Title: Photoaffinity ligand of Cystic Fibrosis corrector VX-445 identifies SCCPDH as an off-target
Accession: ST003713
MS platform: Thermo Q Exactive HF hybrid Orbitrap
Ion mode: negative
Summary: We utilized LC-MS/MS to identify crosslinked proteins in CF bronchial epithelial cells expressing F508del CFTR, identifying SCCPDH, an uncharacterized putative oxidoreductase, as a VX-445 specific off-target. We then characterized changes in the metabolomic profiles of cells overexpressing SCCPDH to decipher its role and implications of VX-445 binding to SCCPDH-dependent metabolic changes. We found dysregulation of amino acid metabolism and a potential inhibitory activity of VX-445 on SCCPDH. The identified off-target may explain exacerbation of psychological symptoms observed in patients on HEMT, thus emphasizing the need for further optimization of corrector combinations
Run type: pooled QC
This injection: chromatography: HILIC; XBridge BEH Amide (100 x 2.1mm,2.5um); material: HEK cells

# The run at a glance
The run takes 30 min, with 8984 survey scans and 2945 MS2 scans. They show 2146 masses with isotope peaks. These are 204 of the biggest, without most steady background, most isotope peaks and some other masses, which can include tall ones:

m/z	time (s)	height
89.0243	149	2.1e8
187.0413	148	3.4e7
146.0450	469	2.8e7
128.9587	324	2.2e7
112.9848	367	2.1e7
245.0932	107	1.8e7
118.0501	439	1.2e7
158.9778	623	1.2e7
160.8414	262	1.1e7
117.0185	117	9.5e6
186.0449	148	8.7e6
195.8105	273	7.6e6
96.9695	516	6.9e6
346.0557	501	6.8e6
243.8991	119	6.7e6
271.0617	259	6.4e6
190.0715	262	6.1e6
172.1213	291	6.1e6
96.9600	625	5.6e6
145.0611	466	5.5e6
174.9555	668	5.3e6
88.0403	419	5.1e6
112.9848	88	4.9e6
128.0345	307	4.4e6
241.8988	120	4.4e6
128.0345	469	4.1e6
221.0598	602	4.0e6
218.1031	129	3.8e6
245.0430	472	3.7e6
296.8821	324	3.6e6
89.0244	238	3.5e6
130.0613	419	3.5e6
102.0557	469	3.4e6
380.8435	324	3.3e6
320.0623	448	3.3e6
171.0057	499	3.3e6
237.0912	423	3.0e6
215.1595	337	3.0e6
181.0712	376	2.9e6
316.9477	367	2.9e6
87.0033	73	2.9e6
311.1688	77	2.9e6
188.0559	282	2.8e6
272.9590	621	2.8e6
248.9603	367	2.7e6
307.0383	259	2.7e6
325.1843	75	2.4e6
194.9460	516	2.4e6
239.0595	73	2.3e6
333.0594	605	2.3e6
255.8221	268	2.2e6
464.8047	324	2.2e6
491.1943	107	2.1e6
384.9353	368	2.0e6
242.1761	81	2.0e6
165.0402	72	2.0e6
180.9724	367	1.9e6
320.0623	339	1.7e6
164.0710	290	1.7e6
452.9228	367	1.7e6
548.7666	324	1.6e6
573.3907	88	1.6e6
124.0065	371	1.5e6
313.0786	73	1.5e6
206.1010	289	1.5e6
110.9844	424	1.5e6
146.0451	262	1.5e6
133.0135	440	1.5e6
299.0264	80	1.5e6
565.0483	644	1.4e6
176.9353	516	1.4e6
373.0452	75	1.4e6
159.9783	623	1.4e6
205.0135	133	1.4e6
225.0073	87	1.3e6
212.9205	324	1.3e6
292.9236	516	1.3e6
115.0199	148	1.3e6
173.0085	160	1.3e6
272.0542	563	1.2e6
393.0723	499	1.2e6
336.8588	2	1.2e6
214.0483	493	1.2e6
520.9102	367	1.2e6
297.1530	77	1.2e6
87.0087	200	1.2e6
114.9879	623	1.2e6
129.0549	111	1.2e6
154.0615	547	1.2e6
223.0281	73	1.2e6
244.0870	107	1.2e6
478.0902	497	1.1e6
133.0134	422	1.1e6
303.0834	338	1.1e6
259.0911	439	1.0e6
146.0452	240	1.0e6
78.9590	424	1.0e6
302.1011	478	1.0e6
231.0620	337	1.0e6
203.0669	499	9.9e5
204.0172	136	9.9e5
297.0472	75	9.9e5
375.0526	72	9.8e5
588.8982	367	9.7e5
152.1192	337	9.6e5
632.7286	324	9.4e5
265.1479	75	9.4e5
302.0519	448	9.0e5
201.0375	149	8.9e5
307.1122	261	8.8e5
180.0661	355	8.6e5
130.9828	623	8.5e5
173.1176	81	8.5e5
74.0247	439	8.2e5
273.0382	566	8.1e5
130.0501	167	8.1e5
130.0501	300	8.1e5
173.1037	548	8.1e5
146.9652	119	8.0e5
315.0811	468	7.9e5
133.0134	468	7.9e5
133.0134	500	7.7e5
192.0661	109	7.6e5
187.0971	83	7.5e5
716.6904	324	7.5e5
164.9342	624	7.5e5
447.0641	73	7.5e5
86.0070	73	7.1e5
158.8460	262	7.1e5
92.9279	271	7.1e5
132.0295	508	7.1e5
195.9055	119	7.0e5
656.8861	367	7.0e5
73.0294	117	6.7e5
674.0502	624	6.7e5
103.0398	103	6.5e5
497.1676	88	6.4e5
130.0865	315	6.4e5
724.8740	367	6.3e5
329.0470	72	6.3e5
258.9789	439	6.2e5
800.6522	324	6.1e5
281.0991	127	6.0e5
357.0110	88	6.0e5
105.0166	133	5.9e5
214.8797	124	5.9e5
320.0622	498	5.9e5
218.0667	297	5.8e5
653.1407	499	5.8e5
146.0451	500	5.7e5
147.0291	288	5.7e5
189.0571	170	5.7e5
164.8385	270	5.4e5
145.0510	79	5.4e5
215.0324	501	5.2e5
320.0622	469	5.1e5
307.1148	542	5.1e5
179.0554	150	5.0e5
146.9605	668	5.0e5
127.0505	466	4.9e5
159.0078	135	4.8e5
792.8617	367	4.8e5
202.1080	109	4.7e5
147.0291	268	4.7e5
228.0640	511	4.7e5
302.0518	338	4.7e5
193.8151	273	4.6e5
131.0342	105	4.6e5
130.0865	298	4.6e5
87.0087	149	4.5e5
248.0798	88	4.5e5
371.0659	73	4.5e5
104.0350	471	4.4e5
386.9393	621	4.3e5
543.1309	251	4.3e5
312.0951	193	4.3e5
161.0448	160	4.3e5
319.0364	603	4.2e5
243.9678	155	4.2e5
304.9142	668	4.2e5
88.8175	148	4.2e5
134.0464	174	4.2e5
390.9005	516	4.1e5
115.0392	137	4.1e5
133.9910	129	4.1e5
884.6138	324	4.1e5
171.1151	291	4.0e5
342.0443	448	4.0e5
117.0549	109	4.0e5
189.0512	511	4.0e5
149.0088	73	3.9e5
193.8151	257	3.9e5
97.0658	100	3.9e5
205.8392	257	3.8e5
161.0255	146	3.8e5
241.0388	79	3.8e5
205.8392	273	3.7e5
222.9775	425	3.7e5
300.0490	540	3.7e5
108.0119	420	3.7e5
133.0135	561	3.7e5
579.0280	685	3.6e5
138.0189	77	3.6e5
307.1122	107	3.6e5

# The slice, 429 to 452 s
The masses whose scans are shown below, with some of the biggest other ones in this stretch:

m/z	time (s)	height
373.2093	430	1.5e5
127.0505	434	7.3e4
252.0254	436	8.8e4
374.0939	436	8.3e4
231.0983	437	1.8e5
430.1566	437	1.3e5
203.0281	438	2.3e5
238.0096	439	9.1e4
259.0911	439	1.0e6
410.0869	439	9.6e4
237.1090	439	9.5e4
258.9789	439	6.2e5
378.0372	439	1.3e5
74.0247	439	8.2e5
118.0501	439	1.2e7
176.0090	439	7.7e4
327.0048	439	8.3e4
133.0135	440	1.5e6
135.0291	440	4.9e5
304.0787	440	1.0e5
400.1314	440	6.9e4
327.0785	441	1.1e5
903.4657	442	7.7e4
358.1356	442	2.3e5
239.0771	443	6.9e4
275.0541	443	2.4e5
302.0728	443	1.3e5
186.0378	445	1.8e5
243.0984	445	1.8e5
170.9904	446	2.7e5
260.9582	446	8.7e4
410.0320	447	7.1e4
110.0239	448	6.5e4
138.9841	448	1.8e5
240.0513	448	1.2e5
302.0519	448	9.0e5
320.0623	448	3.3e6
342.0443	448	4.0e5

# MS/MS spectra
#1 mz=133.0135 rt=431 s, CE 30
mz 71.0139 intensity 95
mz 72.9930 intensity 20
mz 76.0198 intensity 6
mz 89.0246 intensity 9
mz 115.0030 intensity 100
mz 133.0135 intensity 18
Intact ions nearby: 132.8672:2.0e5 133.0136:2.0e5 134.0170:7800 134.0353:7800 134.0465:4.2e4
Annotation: Ion formula C4H5O5-; adduct and structure open. Confidence 0.92.
Peak assignments: 133.0135 = C4H5O5- (precursor) | 115.0030 = C4H3O4- (loss of H2O) | 89.0246 = C3H5O3- (loss of CO2) | 72.9930 = C2HO3- (loss of C2H4O2) | 71.0139 = C3H3O2- (loss of CH2O3)

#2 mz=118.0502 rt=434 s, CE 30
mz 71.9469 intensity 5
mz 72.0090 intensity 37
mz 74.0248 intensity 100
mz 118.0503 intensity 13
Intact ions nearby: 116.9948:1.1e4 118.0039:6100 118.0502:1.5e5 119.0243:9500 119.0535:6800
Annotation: C4H8NO3-; most likely C4H9NO3 as [M-H]-. No structure assigned. Confidence 0.97. Likely class: Carboxylic acids and derivatives.
Peak assignments: 118.0503 = C4H8NO3- (precursor) | 74.0248 = C2H4NO2- (loss of C2H4O) | 72.0090 = C2H2NO2- (loss of C2H6O)
Candidates for C4H9NO3 [M-H]-, with the chance of each: threonine, CC(O)C(N)C(=O)O (11%) | 2,3-dihydroxybutanamide, CC(O)C(O)C(N)=O (8%) | O-methylserine, COCC(N)C(=O)O (4%) | other (77%)

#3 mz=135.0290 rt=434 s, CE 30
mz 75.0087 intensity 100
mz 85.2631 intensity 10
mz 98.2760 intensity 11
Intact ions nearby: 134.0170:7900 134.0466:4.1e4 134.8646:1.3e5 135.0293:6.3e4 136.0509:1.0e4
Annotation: Ion formula C4H7O5-; adduct and structure open. This scan alone may not settle the call. Confidence 0.98. The spectrum may be mixed.
Peak assignments: 75.0087 = C2H3O3- (loss of C2H4O2)

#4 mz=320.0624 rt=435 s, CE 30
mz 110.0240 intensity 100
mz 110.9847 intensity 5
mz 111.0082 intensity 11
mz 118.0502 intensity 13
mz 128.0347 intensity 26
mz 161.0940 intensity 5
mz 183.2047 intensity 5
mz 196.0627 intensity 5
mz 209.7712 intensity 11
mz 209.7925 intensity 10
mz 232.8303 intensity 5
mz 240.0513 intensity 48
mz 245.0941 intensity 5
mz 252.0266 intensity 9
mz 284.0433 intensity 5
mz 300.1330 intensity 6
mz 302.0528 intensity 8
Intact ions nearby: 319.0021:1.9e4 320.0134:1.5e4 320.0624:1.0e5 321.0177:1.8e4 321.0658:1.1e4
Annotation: C11H14NO10-; most likely C11H15NO10 as [M-H]-. No structure assigned. Confidence 0.96.
Peak assignments: 302.0528 = C11H12NO9- (loss of H2O) | 240.0513 = C10H10NO6- (loss of CH4O4) | 196.0627 = C9H10NO4- | 128.0347 = C5H6NO3- | 118.0502 = C4H8NO3- | 111.0082 = C5H3O3- | 110.0240 = C5H4NO2-
Candidates for C11H15NO10 [M-H]-, with the chance of each: O=C(O)CCC(NC(=O)CC(O)(CC(=O)O)C(=O)O)C(=O)O (47%) | O=C(O)CCC(NC(=O)C(O)(CC(=O)O)CC(=O)O)C(=O)O (30%) | other (23%)

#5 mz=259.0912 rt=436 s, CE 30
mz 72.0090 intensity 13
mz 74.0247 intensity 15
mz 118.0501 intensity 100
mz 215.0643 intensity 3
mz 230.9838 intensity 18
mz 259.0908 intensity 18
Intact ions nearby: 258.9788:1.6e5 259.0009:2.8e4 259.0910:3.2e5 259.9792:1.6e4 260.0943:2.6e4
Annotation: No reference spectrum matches. Candidate ion formulas, none certain: C10H15N2O6-, score 0.11.

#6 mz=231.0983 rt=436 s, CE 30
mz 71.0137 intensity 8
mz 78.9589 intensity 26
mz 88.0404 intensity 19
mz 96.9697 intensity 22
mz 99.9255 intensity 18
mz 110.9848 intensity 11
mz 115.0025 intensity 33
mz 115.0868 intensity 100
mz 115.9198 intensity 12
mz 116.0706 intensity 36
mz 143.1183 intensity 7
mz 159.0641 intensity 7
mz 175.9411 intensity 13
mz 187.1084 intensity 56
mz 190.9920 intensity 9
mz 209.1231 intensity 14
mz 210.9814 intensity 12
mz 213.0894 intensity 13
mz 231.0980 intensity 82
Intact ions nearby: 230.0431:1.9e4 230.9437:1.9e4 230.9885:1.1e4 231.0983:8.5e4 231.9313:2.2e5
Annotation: Ion formula C9H15N2O5-; adduct and structure open. Confidence 1.00.
Peak assignments: 231.0980 = C9H15N2O5- (precursor) | 187.1084 = C8H15N2O3- (loss of CO2) | 143.1183 = C7H15N2O- (loss of C2O4) | 116.0706 = C5H10NO2- | 115.0868 = C5H11N2O- | 115.0025 = C4H3O4- | 88.0404 = C3H6NO2- | 71.0137 = C3H3O2-

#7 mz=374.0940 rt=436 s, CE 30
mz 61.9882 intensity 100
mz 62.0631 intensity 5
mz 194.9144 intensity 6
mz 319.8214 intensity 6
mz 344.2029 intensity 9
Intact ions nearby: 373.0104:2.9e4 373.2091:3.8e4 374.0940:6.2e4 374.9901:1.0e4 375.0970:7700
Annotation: Best ion formula, uncertain: C11H20NO13-. Confidence 0.51.

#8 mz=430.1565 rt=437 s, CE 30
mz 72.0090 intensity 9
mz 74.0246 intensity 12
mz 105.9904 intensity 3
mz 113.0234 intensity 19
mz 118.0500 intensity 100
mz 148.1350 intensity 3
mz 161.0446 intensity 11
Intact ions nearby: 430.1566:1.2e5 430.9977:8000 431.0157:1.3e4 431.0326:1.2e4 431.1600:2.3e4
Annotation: Best ion formula, uncertain: C15H28NO13-. Confidence 0.50.
Peak assignments: 161.0446 = C6H9O5- | 118.0500 = C4H8NO3- | 113.0234 = C5H5O3- | 74.0246 = C2H4NO2- | 72.0090 = C2H2NO2-

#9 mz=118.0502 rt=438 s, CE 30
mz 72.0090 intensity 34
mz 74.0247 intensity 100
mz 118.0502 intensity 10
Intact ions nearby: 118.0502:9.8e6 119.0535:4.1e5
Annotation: [M-H]- of C4H9NO3: threonine, CC(O)C(N)C(=O)O. Confidence 0.93.
Peak assignments: 118.0502 = C4H8NO3- (precursor) | 74.0247 = C2H4NO2- glycinate | 72.0090 = C2H2NO2- (loss of C2H6O)
Candidates for C4H9NO3 [M-H]-, with the chance of each: threonine, CC(O)C(N)C(=O)O (93%) | other (7%)

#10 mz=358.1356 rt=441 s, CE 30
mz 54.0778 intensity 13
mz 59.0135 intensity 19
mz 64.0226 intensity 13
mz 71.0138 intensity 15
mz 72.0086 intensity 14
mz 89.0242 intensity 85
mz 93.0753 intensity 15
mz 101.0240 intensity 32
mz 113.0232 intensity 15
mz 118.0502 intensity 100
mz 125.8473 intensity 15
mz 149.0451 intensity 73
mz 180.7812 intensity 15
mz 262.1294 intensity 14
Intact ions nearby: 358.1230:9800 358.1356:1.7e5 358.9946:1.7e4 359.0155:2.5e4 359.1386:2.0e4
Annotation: Ion formula C12H24NO11-; adduct and structure open. Confidence 0.91.
Peak assignments: 262.1294 = C11H20NO6- (loss of CH4O5) | 149.0451 = C5H9O5- | 118.0502 = C4H8NO3- | 113.0232 = C5H5O3- | 101.0240 = C4H5O3- | 89.0242 = C3H5O3- | 72.0086 = C2H2NO2- | 71.0138 = C3H3O2- | 59.0135 = C2H3O2-

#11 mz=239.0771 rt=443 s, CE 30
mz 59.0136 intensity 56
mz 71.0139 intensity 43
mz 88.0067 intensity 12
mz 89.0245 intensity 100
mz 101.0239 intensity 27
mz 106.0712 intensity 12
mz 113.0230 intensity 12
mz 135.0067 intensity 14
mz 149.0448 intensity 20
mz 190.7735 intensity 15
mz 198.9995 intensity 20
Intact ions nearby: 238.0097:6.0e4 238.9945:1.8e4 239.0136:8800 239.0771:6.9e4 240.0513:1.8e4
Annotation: Ion formula C8H15O8-; adduct and structure open. Confidence 0.99.
Peak assignments: 149.0448 = C5H9O5- (loss of C3H6O3) | 113.0230 = C5H5O3- | 101.0239 = C4H5O3- | 89.0245 = C3H5O3- | 71.0139 = C3H3O2- | 59.0136 = C2H3O2-
Candidates for C8H16O8 [M-H]-, with the chance of each: 2-(2,2-dihydroxyethoxy)-6-(hydroxymethyl)oxane-3,4,5-triol, OCC1OC(OCC(O)O)C(O)C(O)C1O (10%) | glycero-galacto-Octulose, OCC(O)C1OC(O)(CO)C(O)C(O)C1O (6%) | 2-(1,2-dihydroxyethoxy)-6-(hydroxymethyl)oxane-3,4,5-triol, OCC(O)OC1OC(CO)C(O)C(O)C1O (5%) | 6-(1,2,3-trihydroxypropyl)oxane-2,3,4,5-tetrol, OCC(O)C(O)C1OC(O)C(O)C(O)C1O (4%) | other (75%)

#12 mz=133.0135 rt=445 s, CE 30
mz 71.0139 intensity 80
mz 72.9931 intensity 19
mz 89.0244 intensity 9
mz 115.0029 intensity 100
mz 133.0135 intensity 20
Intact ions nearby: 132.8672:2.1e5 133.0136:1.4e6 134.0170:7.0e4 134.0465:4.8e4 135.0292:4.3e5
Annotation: Ion formula C4H5O5-; adduct and structure open. Confidence 1.00.
Peak assignments: 133.0135 = C4H5O5- (precursor) | 115.0029 = C4H3O4- (loss of H2O) | 89.0244 = C3H5O3- (loss of CO2) | 72.9931 = C2HO3- (loss of C2H4O2) | 71.0139 = C3H3O2- (loss of CH2O3)

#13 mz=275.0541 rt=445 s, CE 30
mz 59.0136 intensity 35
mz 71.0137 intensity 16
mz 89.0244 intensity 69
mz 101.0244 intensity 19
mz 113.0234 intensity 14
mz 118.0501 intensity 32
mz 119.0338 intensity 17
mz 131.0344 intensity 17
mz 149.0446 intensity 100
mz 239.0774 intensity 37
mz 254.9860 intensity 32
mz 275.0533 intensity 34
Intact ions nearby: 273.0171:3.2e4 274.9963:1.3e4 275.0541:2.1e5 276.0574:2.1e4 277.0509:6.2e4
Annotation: Appears at about the same time as scan 11, and together they fit one molecule, C8H16O8, as [M-H]- there and [M+Cl]- here. That would make the ion C8H16ClO8-.
Peak assignments: 275.0533 = C8H16ClO8- (precursor) | 239.0774 = C8H15O8- (loss of HCl) | 149.0446 = C5H9O5- | 131.0344 = C5H7O4- | 119.0338 = C4H7O4- | 113.0234 = C5H5O3- | 101.0244 = C4H5O3- | 89.0244 = C3H5O3- | 71.0137 = C3H3O2- | 59.0136 = C2H3O2-
Candidates for C8H16O8 [M+Cl]-, with the chance of each: OCC(O)C(O)C1OC(O)(CO)C(O)C1O (30%) | OCC(O)C1OC(O)C(O)(CO)C(O)C1O (4%) | glycero-galacto-Octulose, OCC(O)C1OC(O)(CO)C(O)C(O)C1O (3%) | other (63%)

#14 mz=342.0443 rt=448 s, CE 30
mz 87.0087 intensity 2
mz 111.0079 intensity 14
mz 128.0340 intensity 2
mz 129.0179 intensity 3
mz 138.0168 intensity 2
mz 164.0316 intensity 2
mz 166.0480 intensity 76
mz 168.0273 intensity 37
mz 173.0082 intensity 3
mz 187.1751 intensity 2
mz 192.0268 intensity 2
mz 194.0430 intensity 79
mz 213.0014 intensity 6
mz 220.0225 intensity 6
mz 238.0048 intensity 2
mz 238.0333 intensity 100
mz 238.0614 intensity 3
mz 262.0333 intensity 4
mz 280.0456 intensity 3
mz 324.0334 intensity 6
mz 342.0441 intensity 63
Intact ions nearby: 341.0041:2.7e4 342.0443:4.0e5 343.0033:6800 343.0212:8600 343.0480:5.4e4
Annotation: This mass peaks at the same time as that of scan 4, and the two masses fit one molecule, C11H15NO10, as [M-H]- there and [M+Na-2H]- here. So this ion is probably C11H13NNaO10-.
Peak assignments: 342.0441 = C11H13NNaO10- (precursor) | 324.0334 = C11H11NNaO9- (loss of H2O) | 213.0014 = C6H6NaO7- | 194.0430 = C7H9NNaO4- | 168.0273 = C5H7NNaO4- | 166.0480 = C6H9NNaO3- | 111.0079 = C5H3O3-

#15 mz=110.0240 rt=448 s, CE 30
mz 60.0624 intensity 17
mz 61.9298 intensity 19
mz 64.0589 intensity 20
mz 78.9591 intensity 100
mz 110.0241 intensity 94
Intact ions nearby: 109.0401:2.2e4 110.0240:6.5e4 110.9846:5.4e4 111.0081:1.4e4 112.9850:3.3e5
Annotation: This mass peaks at the same time as that of scan 4, which has this ion among its fragments, so it may be a piece broken off in the ion source. From this scan alone: Best ion formula, uncertain: C5H4NO2-. Much of the strong signal is not assigned to this ion.

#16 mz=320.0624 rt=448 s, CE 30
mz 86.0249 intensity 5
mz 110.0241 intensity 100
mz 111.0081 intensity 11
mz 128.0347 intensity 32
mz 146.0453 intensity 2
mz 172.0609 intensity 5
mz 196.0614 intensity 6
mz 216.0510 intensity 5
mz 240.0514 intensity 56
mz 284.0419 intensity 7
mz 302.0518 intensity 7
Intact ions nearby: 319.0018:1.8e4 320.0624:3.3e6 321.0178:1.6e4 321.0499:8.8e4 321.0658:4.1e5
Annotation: C11H14NO10-; most likely C11H15NO10 as [M-H]-. No structure assigned. Confidence 1.00.
Peak assignments: 302.0518 = C11H12NO9- (loss of H2O) | 284.0419 = C11H10NO8- (loss of 2 H2O) | 240.0514 = C10H10NO6- (loss of CH4O4) | 216.0510 = C8H10NO6- | 196.0614 = C9H10NO4- | 172.0609 = C7H10NO4- | 128.0347 = C5H6NO3- | 111.0081 = C5H3O3- | 110.0241 = C5H4NO2- | 86.0249 = C3H4NO2-
Candidates for C11H15NO10 [M-H]-, with the chance of each: O=C(O)CCC(NC(=O)CC(O)(CC(=O)O)C(=O)O)C(=O)O (47%) | O=C(O)CCC(NC(=O)C(O)(CC(=O)O)CC(=O)O)C(=O)O (30%) | other (23%)

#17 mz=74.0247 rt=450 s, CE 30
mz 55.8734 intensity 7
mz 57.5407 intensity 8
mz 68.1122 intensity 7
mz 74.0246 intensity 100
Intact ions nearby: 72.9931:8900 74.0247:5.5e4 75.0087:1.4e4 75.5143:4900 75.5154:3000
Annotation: Appears at about the same time as scan 9, whose fragments include this mass, so it may be a piece broken off in the ion source. From this scan alone: Ion formula C2H4NO2-; adduct and structure open. May be an in-source fragment.

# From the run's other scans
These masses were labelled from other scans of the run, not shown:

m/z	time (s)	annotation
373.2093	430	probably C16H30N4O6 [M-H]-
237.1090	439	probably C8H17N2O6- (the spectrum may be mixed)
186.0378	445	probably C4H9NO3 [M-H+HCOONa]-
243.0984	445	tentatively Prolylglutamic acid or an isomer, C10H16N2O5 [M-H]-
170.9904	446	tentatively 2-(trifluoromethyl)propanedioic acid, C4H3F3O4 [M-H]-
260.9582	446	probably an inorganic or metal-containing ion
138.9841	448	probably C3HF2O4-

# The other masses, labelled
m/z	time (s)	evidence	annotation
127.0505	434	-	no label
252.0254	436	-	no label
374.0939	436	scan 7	tentatively C11H20NO13-
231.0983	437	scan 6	C9H15N2O5-
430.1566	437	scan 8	tentatively C15H28NO13-
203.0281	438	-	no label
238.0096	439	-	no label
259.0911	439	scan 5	no label
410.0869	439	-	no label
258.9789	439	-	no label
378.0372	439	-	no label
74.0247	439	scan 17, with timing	C2H4NO2-, probably an in-source fragment of the molecule that gives 118.0501 (threonine)
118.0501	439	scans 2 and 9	threonine, C4H9NO3 [M-H]-
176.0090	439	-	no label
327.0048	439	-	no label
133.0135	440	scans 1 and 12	C4H5O5-
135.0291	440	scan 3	probably C4H7O5- (the spectrum may be mixed)
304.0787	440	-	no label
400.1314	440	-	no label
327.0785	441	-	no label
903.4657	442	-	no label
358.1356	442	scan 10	C12H24NO11-
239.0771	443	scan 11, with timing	probably [M-H]- of the molecule that gives 275.0541 (tentatively C8H16O8)
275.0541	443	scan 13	tentatively C8H16ClO8-, which with 239.0771 and 302.0728 fits [M+Cl]- of C8H16O8
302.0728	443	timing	probably [M+NO3]- of the molecule that gives 275.0541 (tentatively C8H16O8)
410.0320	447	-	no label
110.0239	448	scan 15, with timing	C5H4NO2-, probably an in-source fragment of the molecule that gives 320.0623 (C11H15NO10)
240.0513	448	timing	probably an in-source fragment of the molecule that gives 320.0623 (C11H15NO10)
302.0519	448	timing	probably [M-H-H2O]- of the molecule that gives 320.0623 (C11H15NO10)
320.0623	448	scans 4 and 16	probably C11H15NO10 [M-H]-
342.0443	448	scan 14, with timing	probably [M+Na-2H]- of the molecule that gives 320.0623 (C11H15NO10)

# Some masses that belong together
- At 439 s, 2 masses probably come from one molecule, threonine (C4H9NO3): 118.0501 [M-H]- and 74.0247 fragment.
- At 443 s, 3 masses probably come from one molecule, C8H16O8: 275.0541 [M+Cl]-, 239.0771 [M-H]- and 302.0728 [M+NO3]-.
- At 448 s, 5 masses probably come from one molecule, C11H15NO10: 320.0623 [M-H]-, 342.0443 [M+Na-2H]-, 302.0519 [M-H-H2O]-, 110.0239 fragment and 240.0513 fragment.